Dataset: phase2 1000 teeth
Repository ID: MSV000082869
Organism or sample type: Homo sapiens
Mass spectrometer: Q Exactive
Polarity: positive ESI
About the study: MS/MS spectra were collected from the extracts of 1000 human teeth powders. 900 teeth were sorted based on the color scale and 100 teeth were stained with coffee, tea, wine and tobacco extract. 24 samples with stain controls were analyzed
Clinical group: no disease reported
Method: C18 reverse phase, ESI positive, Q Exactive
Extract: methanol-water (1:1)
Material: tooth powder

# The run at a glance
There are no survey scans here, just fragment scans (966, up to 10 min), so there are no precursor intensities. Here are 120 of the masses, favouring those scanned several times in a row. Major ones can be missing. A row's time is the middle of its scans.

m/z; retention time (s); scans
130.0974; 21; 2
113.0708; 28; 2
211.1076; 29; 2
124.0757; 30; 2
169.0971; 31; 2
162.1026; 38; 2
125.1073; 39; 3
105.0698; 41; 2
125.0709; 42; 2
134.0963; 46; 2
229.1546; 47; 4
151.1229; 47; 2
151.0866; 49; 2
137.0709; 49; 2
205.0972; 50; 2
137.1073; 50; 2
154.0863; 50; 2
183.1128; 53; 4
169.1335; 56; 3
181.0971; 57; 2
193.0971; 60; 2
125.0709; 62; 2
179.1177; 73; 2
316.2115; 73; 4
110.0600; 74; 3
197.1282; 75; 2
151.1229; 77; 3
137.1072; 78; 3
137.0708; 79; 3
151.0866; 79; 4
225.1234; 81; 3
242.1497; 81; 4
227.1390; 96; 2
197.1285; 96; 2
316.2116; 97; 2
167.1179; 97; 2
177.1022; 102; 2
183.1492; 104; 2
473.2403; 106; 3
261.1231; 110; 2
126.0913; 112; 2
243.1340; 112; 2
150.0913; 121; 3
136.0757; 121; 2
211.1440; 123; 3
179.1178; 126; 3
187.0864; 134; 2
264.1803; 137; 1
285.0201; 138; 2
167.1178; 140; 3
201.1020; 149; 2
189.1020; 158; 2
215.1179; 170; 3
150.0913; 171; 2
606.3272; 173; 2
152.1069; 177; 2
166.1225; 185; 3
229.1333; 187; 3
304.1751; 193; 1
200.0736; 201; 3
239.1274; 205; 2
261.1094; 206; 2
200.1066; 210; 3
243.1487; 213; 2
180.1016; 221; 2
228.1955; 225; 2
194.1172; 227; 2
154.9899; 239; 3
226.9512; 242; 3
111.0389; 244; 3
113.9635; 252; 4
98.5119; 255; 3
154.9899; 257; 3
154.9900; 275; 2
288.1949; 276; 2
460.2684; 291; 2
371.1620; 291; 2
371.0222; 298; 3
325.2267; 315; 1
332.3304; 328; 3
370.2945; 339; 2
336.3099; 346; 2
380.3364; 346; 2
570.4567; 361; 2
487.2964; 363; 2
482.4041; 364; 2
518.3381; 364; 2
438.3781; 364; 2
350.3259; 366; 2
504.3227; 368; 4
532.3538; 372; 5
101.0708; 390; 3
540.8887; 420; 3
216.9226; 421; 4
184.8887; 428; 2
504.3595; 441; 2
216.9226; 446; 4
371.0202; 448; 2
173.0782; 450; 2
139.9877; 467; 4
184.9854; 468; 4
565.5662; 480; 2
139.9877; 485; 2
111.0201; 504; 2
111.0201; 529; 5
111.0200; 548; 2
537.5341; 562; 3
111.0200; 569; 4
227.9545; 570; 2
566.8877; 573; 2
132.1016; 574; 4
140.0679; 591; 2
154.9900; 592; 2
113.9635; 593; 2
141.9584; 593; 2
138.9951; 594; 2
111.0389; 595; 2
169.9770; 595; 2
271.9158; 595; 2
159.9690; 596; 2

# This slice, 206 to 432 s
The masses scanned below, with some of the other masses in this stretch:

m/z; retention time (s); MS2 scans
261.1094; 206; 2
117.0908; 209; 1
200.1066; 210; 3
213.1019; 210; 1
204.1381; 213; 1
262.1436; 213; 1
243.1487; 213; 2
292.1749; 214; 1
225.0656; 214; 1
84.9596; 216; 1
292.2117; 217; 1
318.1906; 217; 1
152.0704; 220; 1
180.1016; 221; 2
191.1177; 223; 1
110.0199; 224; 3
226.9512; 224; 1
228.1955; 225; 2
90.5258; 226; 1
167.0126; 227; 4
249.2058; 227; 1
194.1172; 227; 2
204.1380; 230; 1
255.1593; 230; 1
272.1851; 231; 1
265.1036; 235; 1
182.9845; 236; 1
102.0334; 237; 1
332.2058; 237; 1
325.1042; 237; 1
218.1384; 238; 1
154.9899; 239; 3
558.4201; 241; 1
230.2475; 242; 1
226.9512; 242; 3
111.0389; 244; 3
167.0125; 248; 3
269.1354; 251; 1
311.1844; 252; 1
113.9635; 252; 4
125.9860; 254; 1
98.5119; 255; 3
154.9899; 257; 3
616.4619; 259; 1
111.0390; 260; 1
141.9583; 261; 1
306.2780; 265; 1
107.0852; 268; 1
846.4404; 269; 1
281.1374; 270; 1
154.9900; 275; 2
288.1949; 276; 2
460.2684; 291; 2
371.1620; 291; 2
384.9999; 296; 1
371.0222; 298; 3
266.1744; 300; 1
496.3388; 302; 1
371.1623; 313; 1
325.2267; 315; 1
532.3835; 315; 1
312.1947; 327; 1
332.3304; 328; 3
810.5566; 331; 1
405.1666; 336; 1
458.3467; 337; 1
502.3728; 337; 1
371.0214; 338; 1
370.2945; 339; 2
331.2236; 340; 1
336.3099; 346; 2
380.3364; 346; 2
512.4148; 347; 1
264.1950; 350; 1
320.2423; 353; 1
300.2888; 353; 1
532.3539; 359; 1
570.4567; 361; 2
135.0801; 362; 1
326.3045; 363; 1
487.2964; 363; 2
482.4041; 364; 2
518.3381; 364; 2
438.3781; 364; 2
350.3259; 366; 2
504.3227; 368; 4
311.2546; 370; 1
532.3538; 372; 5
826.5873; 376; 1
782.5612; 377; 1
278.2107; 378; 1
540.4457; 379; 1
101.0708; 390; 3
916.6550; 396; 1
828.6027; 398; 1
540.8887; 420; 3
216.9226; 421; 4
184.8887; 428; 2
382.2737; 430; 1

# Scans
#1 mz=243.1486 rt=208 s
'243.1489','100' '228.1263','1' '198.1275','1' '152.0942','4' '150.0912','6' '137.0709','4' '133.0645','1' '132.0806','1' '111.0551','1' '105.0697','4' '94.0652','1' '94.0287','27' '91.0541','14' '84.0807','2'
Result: C15H19N2O+; most likely C15H18N2O as [M+H]+. No structure assigned.
Peaks: m/z 243.1489 precursor | m/z 198.1275 C14H16N+ (loss of CH3NO) | m/z 152.0942 C8H12N2O+• | m/z 150.0912 C9H12NO+ (loss of C6H7N) | m/z 137.0709 C7H9N2O+ | m/z 111.0551 C5H7N2O+ | m/z 105.0697 C8H9+ | m/z 94.0287 C5H4NO+ | m/z 91.0541 C7H7+ | m/z 84.0807 C5H10N+
Candidates for C15H18N2O [M+H]+, with the chance of each: CC(C)C=C1N=C(CCc2ccccc2)NC1=O (in silico) (0.13) | other (0.87)

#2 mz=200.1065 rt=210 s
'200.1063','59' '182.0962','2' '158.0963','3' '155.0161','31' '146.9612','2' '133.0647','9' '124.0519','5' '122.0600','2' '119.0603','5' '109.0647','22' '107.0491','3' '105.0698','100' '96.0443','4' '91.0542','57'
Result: Composition C13H14NO+; not identified further.
Peaks: m/z 200.1063 precursor | m/z 133.0647 C9H9O+ (loss of C4H5N) | m/z 109.0647 C7H9O+ (loss of C6H5N) | m/z 105.0698 C8H9+ (loss of C5H5NO) | m/z 91.0542 C7H7+

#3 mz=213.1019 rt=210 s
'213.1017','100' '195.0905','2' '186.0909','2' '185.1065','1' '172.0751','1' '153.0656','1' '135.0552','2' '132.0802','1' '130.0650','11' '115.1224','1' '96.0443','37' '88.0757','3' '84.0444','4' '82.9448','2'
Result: Composition C13H13N2O+; not identified further.
Peaks: m/z 213.1017 precursor | m/z 195.0905 C13H11N2+ (loss of H2O) | m/z 186.0909 C12H12NO+ (loss of HCN) | m/z 135.0552 C7H7N2O+ (loss of C6H6) | m/z 130.0650 C9H8N+ (loss of C4H5NO) | m/z 96.0443 C5H6NO+ | m/z 84.0444 C4H6NO+

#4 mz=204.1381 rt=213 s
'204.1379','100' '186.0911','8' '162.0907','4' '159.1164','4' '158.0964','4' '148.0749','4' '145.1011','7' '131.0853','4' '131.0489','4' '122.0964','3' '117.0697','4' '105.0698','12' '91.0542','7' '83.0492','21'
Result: C13H18NO+; most likely C13H17NO as [M+H]+. No structure assigned.
Peaks: m/z 204.1379 precursor | m/z 162.0907 C10H12NO+ (loss of C3H6) | m/z 159.1164 C12H15+ (loss of CH3NO) | m/z 158.0964 C11H12N+ (loss of C2H6O) | m/z 148.0749 C9H10NO+ (loss of C4H8) | m/z 145.1011 C11H13+ (loss of C2H5NO) | m/z 131.0853 C10H11+ (loss of C3H7NO) | m/z 131.0489 C9H7O+ (loss of C4H11N) | m/z 122.0964 C8H12N+ (loss of C5H6O) | m/z 117.0697 C9H9+ (loss of C4H9NO) | m/z 105.0698 C8H9+ (loss of C5H9NO) | m/z 91.0542 C7H7+ | m/z 83.0492 C5H7O+

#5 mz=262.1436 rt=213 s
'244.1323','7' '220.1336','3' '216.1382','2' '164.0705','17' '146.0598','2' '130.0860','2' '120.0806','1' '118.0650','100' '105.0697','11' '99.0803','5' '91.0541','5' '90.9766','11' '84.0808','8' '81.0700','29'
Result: C15H20NO3+; most likely C15H19NO3 as [M+H]+. No structure assigned.
Peaks: m/z 244.1323 C15H18NO2+ (loss of H2O) | m/z 164.0705 C9H10NO2+ (loss of C6H10O) | m/z 118.0650 C8H8N+ | m/z 105.0697 C8H9+ | m/z 99.0803 C6H11O+ | m/z 91.0541 C7H7+ | m/z 84.0808 C5H10N+ | m/z 81.0700 C6H9+
Candidates for C15H19NO3 [M+H]+, with the chance of each: CC(C)CCC(=O)NC(=Cc1ccccc1)C(=O)O (in silico) (0.11) | other (0.89)

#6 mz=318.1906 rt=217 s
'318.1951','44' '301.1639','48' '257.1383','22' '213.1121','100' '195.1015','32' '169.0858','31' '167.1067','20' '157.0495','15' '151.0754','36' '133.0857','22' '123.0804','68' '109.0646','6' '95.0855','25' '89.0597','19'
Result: C15H28NO6+; most likely C15H24O6 as [M+NH4]+. No structure assigned.
Peaks: m/z 301.1639 C15H25O6+ (loss of NH3) | m/z 257.1383 C13H21O5+ (loss of C2H7NO) | m/z 213.1121 C11H17O4+ | m/z 169.0858 C9H13O3+ | m/z 167.1067 C10H15O2+ | m/z 157.0495 C7H9O4+ | m/z 151.0754 C9H11O2+ | m/z 133.0857 C6H13O3+ | m/z 123.0804 C8H11O+ | m/z 109.0646 C7H9O+ | m/z 95.0855 C7H11+ | m/z 89.0597 C4H9O2+

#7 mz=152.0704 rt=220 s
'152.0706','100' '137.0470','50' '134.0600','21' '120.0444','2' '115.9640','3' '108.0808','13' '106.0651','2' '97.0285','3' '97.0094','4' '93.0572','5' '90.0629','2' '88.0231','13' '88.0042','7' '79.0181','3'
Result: Composition C8H10NO2+; not identified further. Class: Benzene and substituted derivatives. Possibly formed in the source.
Peaks: m/z 152.0706 precursor | m/z 137.0470 C7H7NO2+• | m/z 134.0600 C8H8NO+ (loss of H2O) | m/z 120.0444 C7H6NO+ (loss of CH4O) | m/z 108.0808 C7H10N+ (loss of CO2) | m/z 106.0651 C7H8N+ (loss of CH2O2) | m/z 97.0285 C5H5O2+ (loss of C3H5N) | m/z 93.0572 C6H7N+• | m/z 79.0181 C5H3O+ (loss of C3H7NO)

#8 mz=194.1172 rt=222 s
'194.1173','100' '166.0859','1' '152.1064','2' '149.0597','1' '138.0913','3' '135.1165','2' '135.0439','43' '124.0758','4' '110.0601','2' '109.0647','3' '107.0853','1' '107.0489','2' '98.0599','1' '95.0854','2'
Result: Composition C11H16NO2+; not identified further.
Peaks: m/z 194.1173 precursor | m/z 152.1064 C9H14NO+ (loss of C2H2O) | m/z 138.0913 C8H12NO+ (loss of C3H4O) | m/z 135.0439 C8H7O2+ (loss of C3H9N) | m/z 124.0758 C7H10NO+ (loss of C4H6O) | m/z 109.0647 C7H9O+ (loss of C4H7NO) | m/z 107.0489 C7H7O+ (loss of C4H9NO)

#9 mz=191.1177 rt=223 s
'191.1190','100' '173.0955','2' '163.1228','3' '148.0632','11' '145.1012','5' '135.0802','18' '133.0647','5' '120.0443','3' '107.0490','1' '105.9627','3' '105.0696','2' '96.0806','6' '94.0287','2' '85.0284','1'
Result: C11H15N2O+; most likely C11H14N2O as [M+H]+. No structure assigned.
Peaks: m/z 191.1190 precursor | m/z 163.1228 C10H15N2+ (loss of CO) | m/z 148.0632 C8H8N2O+• | m/z 135.0802 C9H11O+ (loss of C2H4N2) | m/z 133.0647 C9H9O+ (loss of C2H6N2) | m/z 120.0443 C7H6NO+ (loss of C4H9N) | m/z 107.0490 C7H7O+ (loss of C4H8N2) | m/z 105.0696 C8H9+ (loss of C3H6N2O) | m/z 96.0806 C6H10N+ (loss of C5H5NO) | m/z 94.0287 C5H4NO+ (loss of C6H11N)
Candidates for C11H14N2O [M+H]+, with the chance of each: Cytisine, O=c1cccc2n1CC1CNCC2C1 (0.36) | other (0.64)

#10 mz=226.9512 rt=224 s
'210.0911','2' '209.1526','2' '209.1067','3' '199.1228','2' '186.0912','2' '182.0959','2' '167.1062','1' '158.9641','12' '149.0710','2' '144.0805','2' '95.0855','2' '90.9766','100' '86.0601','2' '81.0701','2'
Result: Reads as salt cluster ion.

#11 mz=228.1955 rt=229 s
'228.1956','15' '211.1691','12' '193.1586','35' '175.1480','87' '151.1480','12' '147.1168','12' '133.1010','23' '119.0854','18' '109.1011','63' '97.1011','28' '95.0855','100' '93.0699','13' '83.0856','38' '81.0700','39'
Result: Composition C13H26NO2+; not identified further.
Peaks: m/z 228.1956 precursor | m/z 211.1691 C13H23O2+ (loss of NH3) | m/z 193.1586 C13H21O+ (loss of H2O + NH3) | m/z 175.1480 C13H19+ (loss of 2 H2O + NH3) | m/z 151.1480 C11H19+ (loss of C2H7NO2) | m/z 147.1168 C11H15+ | m/z 133.1010 C10H13+ | m/z 119.0854 C9H11+ | m/z 109.1011 C8H13+ | m/z 97.1011 C7H13+ | m/z 95.0855 C7H11+ | m/z 93.0699 C7H9+ | m/z 83.0856 C6H11+ | m/z 81.0700 C6H9+

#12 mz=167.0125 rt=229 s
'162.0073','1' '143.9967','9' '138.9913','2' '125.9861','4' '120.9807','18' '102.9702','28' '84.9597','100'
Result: Reads as inorganic or metal-containing ion.

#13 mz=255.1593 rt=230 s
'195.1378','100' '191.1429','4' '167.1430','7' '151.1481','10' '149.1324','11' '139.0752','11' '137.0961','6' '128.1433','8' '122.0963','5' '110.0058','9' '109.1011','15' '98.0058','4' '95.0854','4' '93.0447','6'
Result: Tentative formulas, best first: C14H23O4+, score 0.34. Losses from the precursor: C2H4O2 to 195.1378, C6H10O4 to 109.1011. Small ions: 151.1481 C11H19+, 149.1324 C11H17+, 109.1011 C8H13+, 93.0447 C5H5N2+.

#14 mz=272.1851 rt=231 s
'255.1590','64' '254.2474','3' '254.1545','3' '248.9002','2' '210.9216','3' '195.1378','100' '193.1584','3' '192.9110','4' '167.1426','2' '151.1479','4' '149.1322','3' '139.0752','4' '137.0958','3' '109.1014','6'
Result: Composition C14H26NO4+; not identified further.
Peaks: m/z 255.1590 C14H23O4+ (loss of NH3) | m/z 195.1378 C12H19O2+ (loss of C2H7NO2) | m/z 151.1479 C11H19+ | m/z 139.0752 C8H11O2+ | m/z 109.1014 C8H13+

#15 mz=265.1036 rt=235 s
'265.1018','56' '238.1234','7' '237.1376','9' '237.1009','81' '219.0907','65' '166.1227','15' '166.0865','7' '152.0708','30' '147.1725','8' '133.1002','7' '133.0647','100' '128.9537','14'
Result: Best ion formula, uncertain: C12H18NaO5+. This ion alone may not settle the call.

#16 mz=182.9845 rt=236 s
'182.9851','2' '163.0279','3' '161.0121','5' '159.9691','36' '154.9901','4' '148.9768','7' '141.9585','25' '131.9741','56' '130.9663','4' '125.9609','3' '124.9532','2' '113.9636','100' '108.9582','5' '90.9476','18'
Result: Reads as inorganic or metal-containing ion.

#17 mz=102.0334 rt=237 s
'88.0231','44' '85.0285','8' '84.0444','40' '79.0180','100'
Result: Best ion formula, uncertain: C7H4N+. This ion alone may not settle the call. Some main peaks are unassigned, so the spectrum may be mixed.

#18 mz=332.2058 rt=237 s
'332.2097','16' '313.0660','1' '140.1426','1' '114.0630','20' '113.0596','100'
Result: Best ion formula, uncertain: C16H30NO6+.
Peaks: m/z 332.2097 precursor | m/z 113.0596 C6H9O2+

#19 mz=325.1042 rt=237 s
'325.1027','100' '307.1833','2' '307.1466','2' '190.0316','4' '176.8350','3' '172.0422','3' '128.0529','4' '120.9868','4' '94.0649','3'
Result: Best ion formula, uncertain: C17H18NaO5+. A better scan would help confirm this.

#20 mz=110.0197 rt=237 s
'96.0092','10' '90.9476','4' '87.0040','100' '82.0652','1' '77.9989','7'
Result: Reads as inorganic or metal-containing ion.

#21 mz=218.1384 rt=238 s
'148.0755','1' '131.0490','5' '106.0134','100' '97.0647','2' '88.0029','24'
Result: Composition C10H20NO4+; not identified further.
Peaks: m/z 106.0134 C2H4NO4+ | m/z 88.0029 C2H2NO3+

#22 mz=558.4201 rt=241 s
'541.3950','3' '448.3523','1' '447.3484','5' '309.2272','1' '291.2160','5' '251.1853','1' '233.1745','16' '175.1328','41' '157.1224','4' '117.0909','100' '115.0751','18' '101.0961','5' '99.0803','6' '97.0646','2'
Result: Tentatively PPG (9), CC(O)COC(C)COC(C)COC(C)COC(C)COC(C)COC(C)COC(C)COC(C)CO (C27H56O10, [M+NH4]+). Class: Organooxygen compounds.
Peaks: m/z 291.2160 C15H31O5+ | m/z 233.1745 C12H25O4+ | m/z 175.1328 C9H19O3+ | m/z 117.0909 C6H13O2+ | m/z 115.0751 C6H11O2+ | m/z 101.0961 C6H13O+ | m/z 99.0803 C6H11O+
Candidates for C27H56O10 [M+NH4]+, with the chance of each: PPG (9), CC(O)COC(C)COC(C)COC(C)COC(C)COC(C)COC(C)COC(C)COC(C)CO (0.67) | other (0.33)

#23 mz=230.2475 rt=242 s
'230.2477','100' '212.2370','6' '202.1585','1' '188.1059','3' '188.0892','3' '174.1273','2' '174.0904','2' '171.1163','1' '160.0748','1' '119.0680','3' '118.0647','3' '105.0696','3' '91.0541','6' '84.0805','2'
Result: C14H32NO+; most likely C14H31NO as [M+H]+. No structure assigned.

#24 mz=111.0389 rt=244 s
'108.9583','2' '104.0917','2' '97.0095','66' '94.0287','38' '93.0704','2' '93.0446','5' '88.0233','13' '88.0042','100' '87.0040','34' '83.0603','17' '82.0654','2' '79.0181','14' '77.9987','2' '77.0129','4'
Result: No annotation.

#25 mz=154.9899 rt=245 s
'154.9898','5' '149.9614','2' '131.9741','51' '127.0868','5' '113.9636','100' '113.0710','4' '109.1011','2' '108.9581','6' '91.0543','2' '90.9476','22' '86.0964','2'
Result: Reads as inorganic or metal-containing ion.

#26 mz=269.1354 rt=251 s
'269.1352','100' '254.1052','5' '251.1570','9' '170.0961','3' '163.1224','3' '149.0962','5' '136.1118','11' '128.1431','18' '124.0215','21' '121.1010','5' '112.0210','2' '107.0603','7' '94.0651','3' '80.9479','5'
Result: Small ions: 170.0961 C12H12N+, 163.1224 C10H15N2+, 136.1118 C9H14N+, 107.0603 C6H7N2+, 94.0651 C6H8N+.

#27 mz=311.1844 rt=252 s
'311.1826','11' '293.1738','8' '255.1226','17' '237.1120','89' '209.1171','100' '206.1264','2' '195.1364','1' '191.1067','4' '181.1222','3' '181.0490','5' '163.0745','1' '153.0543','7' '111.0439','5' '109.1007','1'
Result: C17H27O5+; most likely C17H26O5 as [M+H]+. No structure assigned.
Peaks: m/z 311.1826 precursor | m/z 293.1738 C17H25O4+ (loss of H2O) | m/z 255.1226 C13H19O5+ (loss of C4H8) | m/z 237.1120 C13H17O4+ (loss of C4H10O) | m/z 209.1171 C12H17O3+ | m/z 191.1067 C12H15O2+ | m/z 181.0490 C9H9O4+ | m/z 153.0543 C8H9O3+ | m/z 111.0439 C6H7O2+

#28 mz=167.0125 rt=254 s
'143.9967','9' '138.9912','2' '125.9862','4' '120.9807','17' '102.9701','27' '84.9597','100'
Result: Reads as inorganic or metal-containing ion.

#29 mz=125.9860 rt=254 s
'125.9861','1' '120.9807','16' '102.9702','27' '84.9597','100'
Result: Probably not a sample metabolite as such: calcium adduct ion, CaC3H4NO2+.

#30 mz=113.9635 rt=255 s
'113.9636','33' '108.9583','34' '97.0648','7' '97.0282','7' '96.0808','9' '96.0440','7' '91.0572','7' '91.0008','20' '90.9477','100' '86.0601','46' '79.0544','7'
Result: No annotation.

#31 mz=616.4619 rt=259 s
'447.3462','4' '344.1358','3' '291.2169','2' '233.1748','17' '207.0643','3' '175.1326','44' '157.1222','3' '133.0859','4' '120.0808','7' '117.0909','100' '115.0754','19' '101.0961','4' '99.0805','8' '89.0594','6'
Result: [M+NH4]+ of C30H62O11: PPG (10), CC(O)COC(C)COC(C)COC(C)COC(C)COC(C)COC(C)COC(C)COC(C)COC(C)CO, or an isomer much like it. Class: Organooxygen compounds.
Peaks: m/z 233.1748 C12H25O4+ | m/z 175.1326 C9H19O3+ | m/z 117.0909 C6H13O2+ | m/z 115.0754 C6H11O2+ | m/z 99.0805 C6H11O+ | m/z 89.0594 C4H9O2+
Candidates for C30H62O11 [M+NH4]+, with the chance of each: PPG (10), CC(O)COC(C)COC(C)COC(C)COC(C)COC(C)COC(C)COC(C)COC(C)COC(C)CO (0.47) | CC(O)COC(C)COC(C)COC(C)COC(C)COCC(C)OCC(C)OCC(C)OCC(C)OCC(C)O (0.10) | other (0.43)

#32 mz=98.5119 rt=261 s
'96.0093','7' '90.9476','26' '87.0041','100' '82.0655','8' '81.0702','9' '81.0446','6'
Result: No confident match or formula.

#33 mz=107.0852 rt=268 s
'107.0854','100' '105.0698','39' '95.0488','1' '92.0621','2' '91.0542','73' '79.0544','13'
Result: Composition C8H11+; not identified further.
Peaks: m/z 107.0854 precursor | m/z 91.0542 C7H7+ (loss of CH4) | m/z 79.0544 C6H7+ (loss of C2H4)
Candidates for C8H12O [M+H-H2O]+, with the chance of each: 2,5-dimethylcyclohexa-2,4-dien-1-ol, CC1=CC=C(C)C(O)C1 (0.07) | 1,5-dimethylcyclohexa-2,4-dien-1-ol, CC1=CC=CC(C)(O)C1 (0.06) | 1,4-dimethylcyclohexa-2,4-dien-1-ol, CC1=CCC(C)(O)C=C1 (0.05) | other (0.82)

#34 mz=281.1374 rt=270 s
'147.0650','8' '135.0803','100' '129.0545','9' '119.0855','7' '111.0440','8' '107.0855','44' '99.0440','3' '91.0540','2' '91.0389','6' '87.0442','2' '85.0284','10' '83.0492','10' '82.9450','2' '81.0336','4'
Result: Composition C15H21O5+; not identified further.
Peaks: m/z 147.0650 C6H11O4+ | m/z 135.0803 C9H11O+ | m/z 129.0545 C6H9O3+ | m/z 119.0855 C9H11+ | m/z 111.0440 C6H7O2+ | m/z 107.0855 C8H11+ | m/z 91.0389 C3H7O3+ | m/z 85.0284 C4H5O2+ | m/z 83.0492 C5H7O+ | m/z 81.0336 C5H5O+
Candidates for C15H22O6 [M+H-H2O]+, with the chance of each: Cc1ccc(C2OC(CO)C(O)C(C(O)CO)O2)cc1C (0.09) | Cc1ccc(C2OCC(O)C(C(O)C(O)CO)O2)c(C)c1 (0.05) | other (0.86)

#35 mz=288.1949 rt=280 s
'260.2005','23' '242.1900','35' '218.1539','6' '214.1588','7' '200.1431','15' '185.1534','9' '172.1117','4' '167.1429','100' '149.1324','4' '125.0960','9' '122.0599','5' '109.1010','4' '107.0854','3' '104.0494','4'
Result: Composition C18H26NO2+; not identified further.
Peaks: m/z 260.2005 C17H26NO+ (loss of CO) | m/z 242.1900 C17H24N+ (loss of CH2O2) | m/z 218.1539 C14H20NO+ (loss of C4H6O) | m/z 214.1588 C15H20N+ (loss of C3H6O2) | m/z 200.1431 C14H18N+ (loss of C4H8O2) | m/z 185.1534 C11H21O2+ | m/z 167.1429 C11H19O+ | m/z 149.1324 C11H17+ | m/z 125.0960 C8H13O+ | m/z 122.0599 C7H8NO+ | m/z 109.1010 C8H13+ | m/z 104.0494 C7H6N+

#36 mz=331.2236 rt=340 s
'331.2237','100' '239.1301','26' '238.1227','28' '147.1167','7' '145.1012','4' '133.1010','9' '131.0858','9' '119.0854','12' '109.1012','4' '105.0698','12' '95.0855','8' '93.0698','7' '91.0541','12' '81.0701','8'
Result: Best ion formula, uncertain: C19H32NaO3+. This ion alone may not settle the call.
Peaks: m/z 331.2237 precursor | m/z 147.1167 C11H15+ | m/z 145.1012 C11H13+ | m/z 133.1010 C10H13+ | m/z 131.0858 C10H11+ | m/z 119.0854 C9H11+ | m/z 109.1012 C8H13+ | m/z 105.0698 C8H9+ | m/z 95.0855 C7H11+ | m/z 93.0698 C7H9+ | m/z 91.0541 C7H7+ | m/z 81.0701 C6H9+

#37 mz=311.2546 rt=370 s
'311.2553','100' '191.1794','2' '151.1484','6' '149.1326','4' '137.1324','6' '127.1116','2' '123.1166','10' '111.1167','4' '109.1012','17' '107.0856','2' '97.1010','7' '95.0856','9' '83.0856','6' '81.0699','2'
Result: C17H36NaO3+; most likely C17H36O3 as [M+Na]+. No structure assigned. This ion alone may not settle the call.
Peaks: m/z 311.2553 precursor | m/z 191.1794 C14H23+ | m/z 151.1484 C11H19+ | m/z 149.1326 C11H17+ | m/z 137.1324 C10H17+ | m/z 127.1116 C8H15O+ | m/z 123.1166 C9H15+ | m/z 111.1167 C8H15+ | m/z 109.1012 C8H13+ | m/z 107.0856 C8H11+ | m/z 97.1010 C7H13+ | m/z 95.0856 C7H11+ | m/z 83.0856 C6H11+ | m/z 81.0699 C6H9+

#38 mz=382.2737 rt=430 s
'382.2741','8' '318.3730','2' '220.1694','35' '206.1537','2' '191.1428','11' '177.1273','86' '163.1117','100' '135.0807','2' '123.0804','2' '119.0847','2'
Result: Best ion formula, uncertain: C25H36NO2+.
Peaks: m/z 382.2741 precursor | m/z 220.1694 C14H22NO+ | m/z 191.1428 C13H19O+ | m/z 177.1273 C12H17O+ | m/z 163.1117 C11H15O+

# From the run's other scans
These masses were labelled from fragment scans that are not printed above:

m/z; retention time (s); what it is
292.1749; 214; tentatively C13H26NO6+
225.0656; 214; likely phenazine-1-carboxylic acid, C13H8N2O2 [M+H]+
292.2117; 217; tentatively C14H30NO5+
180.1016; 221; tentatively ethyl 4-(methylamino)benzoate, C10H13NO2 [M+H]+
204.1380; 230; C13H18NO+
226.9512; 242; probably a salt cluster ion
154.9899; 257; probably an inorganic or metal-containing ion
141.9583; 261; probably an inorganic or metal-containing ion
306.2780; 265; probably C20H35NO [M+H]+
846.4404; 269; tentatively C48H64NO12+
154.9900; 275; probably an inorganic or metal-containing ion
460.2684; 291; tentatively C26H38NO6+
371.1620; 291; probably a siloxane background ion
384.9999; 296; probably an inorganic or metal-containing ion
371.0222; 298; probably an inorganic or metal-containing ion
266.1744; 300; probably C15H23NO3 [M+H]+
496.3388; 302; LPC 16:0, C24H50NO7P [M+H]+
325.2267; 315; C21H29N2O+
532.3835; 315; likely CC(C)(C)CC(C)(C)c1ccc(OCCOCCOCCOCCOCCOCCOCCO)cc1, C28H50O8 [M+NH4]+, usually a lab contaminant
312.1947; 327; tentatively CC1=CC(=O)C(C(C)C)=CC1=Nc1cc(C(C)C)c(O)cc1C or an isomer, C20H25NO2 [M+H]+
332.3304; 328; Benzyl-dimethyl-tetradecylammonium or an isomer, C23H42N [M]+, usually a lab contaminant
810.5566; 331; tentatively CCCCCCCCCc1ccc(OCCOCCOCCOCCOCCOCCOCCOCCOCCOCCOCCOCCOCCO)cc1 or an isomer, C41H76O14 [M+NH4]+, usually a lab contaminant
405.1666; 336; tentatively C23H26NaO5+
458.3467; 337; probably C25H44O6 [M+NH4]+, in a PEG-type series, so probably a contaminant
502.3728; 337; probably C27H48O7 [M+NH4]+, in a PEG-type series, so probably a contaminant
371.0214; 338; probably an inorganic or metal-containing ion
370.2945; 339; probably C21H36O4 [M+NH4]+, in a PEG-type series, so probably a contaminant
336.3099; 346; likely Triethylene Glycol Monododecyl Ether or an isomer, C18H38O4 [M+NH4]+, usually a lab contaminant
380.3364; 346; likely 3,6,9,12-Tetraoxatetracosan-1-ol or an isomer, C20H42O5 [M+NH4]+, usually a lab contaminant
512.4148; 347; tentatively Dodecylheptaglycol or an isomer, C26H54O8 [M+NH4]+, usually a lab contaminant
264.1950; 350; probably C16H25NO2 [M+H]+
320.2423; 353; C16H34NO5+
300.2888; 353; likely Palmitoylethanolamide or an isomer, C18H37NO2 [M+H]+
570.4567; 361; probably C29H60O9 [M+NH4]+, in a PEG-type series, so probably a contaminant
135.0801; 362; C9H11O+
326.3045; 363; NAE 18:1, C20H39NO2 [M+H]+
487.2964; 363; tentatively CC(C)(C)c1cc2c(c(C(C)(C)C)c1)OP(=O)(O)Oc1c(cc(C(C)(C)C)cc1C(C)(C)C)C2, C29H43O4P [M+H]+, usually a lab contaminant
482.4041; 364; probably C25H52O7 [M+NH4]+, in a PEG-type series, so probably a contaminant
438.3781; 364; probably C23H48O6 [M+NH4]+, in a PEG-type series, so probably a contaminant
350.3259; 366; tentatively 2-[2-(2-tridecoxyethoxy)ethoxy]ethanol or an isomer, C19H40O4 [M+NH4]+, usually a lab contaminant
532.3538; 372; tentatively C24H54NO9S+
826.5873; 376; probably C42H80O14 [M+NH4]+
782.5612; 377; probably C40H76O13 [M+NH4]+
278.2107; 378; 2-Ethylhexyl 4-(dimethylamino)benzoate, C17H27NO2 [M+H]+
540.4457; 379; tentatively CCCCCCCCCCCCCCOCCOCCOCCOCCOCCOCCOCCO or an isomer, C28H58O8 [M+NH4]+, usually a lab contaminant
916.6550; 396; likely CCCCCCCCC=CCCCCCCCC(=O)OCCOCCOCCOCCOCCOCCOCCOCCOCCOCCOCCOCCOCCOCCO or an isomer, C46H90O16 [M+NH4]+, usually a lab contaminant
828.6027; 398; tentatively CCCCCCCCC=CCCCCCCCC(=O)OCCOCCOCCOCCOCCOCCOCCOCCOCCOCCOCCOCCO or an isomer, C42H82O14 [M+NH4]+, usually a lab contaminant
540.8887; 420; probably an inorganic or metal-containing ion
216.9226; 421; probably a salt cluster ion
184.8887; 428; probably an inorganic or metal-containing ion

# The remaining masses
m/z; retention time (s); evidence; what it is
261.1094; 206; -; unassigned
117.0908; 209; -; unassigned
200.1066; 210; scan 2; C13H14NO+
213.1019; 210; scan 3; C13H13N2O+
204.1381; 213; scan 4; probably C13H17NO [M+H]+
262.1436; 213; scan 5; probably C15H19NO3 [M+H]+
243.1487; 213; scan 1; probably C15H18N2O [M+H]+
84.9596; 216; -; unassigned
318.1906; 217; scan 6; probably C15H24O6 [M+NH4]+
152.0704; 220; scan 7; C8H10NO2+
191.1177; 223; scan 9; probably C11H14N2O [M+H]+
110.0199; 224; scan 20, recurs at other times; probably an inorganic or metal-containing ion (perhaps background, or a peak's tail)
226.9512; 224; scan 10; probably a salt cluster ion
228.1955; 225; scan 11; C13H26NO2+
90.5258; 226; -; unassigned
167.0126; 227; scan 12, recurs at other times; probably an inorganic or metal-containing ion (perhaps background, or a peak's tail)
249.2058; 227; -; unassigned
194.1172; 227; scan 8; C11H16NO2+
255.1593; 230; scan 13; unassigned
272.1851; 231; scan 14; C14H26NO4+
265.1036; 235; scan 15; tentatively C12H18NaO5+
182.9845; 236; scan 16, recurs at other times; probably an inorganic or metal-containing ion (perhaps background, or a peak's tail)
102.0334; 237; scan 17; tentatively C7H4N+ (the spectrum may be mixed)
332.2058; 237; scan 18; tentatively C16H30NO6+
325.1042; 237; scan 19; tentatively C17H18NaO5+
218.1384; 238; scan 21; C10H20NO4+
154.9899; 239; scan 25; probably an inorganic or metal-containing ion
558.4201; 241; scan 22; tentatively PPG (9), C27H56O10 [M+NH4]+, usually a lab contaminant
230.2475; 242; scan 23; probably C14H31NO [M+H]+
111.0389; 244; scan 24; unassigned
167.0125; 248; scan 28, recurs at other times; probably an inorganic or metal-containing ion (perhaps background, or a peak's tail)
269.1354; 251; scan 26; unassigned
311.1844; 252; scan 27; probably C17H26O5 [M+H]+
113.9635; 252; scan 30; unassigned
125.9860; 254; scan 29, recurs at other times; probably a calcium adduct ion (perhaps background, or a peak's tail)
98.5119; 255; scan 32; unassigned
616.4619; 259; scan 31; PPG (10) or an isomer, C30H62O11 [M+NH4]+, usually a lab contaminant
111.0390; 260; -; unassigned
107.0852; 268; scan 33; C8H11+
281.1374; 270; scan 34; C15H21O5+
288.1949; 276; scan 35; C18H26NO2+
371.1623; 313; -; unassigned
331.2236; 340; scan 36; tentatively C19H32NaO3+
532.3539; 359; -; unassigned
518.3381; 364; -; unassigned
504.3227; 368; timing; probably [M+NH4]+ of the molecule that gives 487.2964 (C29H43O4P), usually a lab contaminant
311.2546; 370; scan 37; probably C17H36O3 [M+Na]+
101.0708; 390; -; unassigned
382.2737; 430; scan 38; tentatively C25H36NO2+

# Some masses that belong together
- At 363 s, 2 masses probably come from one molecule, tentatively CC(C)(C)c1cc2c(c(C(C)(C)C)c1)OP(=O)(O)Oc1c(cc(C(C)(C)C)cc1C(C)(C)C)C2 (C29H43O4P), usually a lab contaminant: 487.2964 [M+H]+ and 504.3227 [M+NH4]+.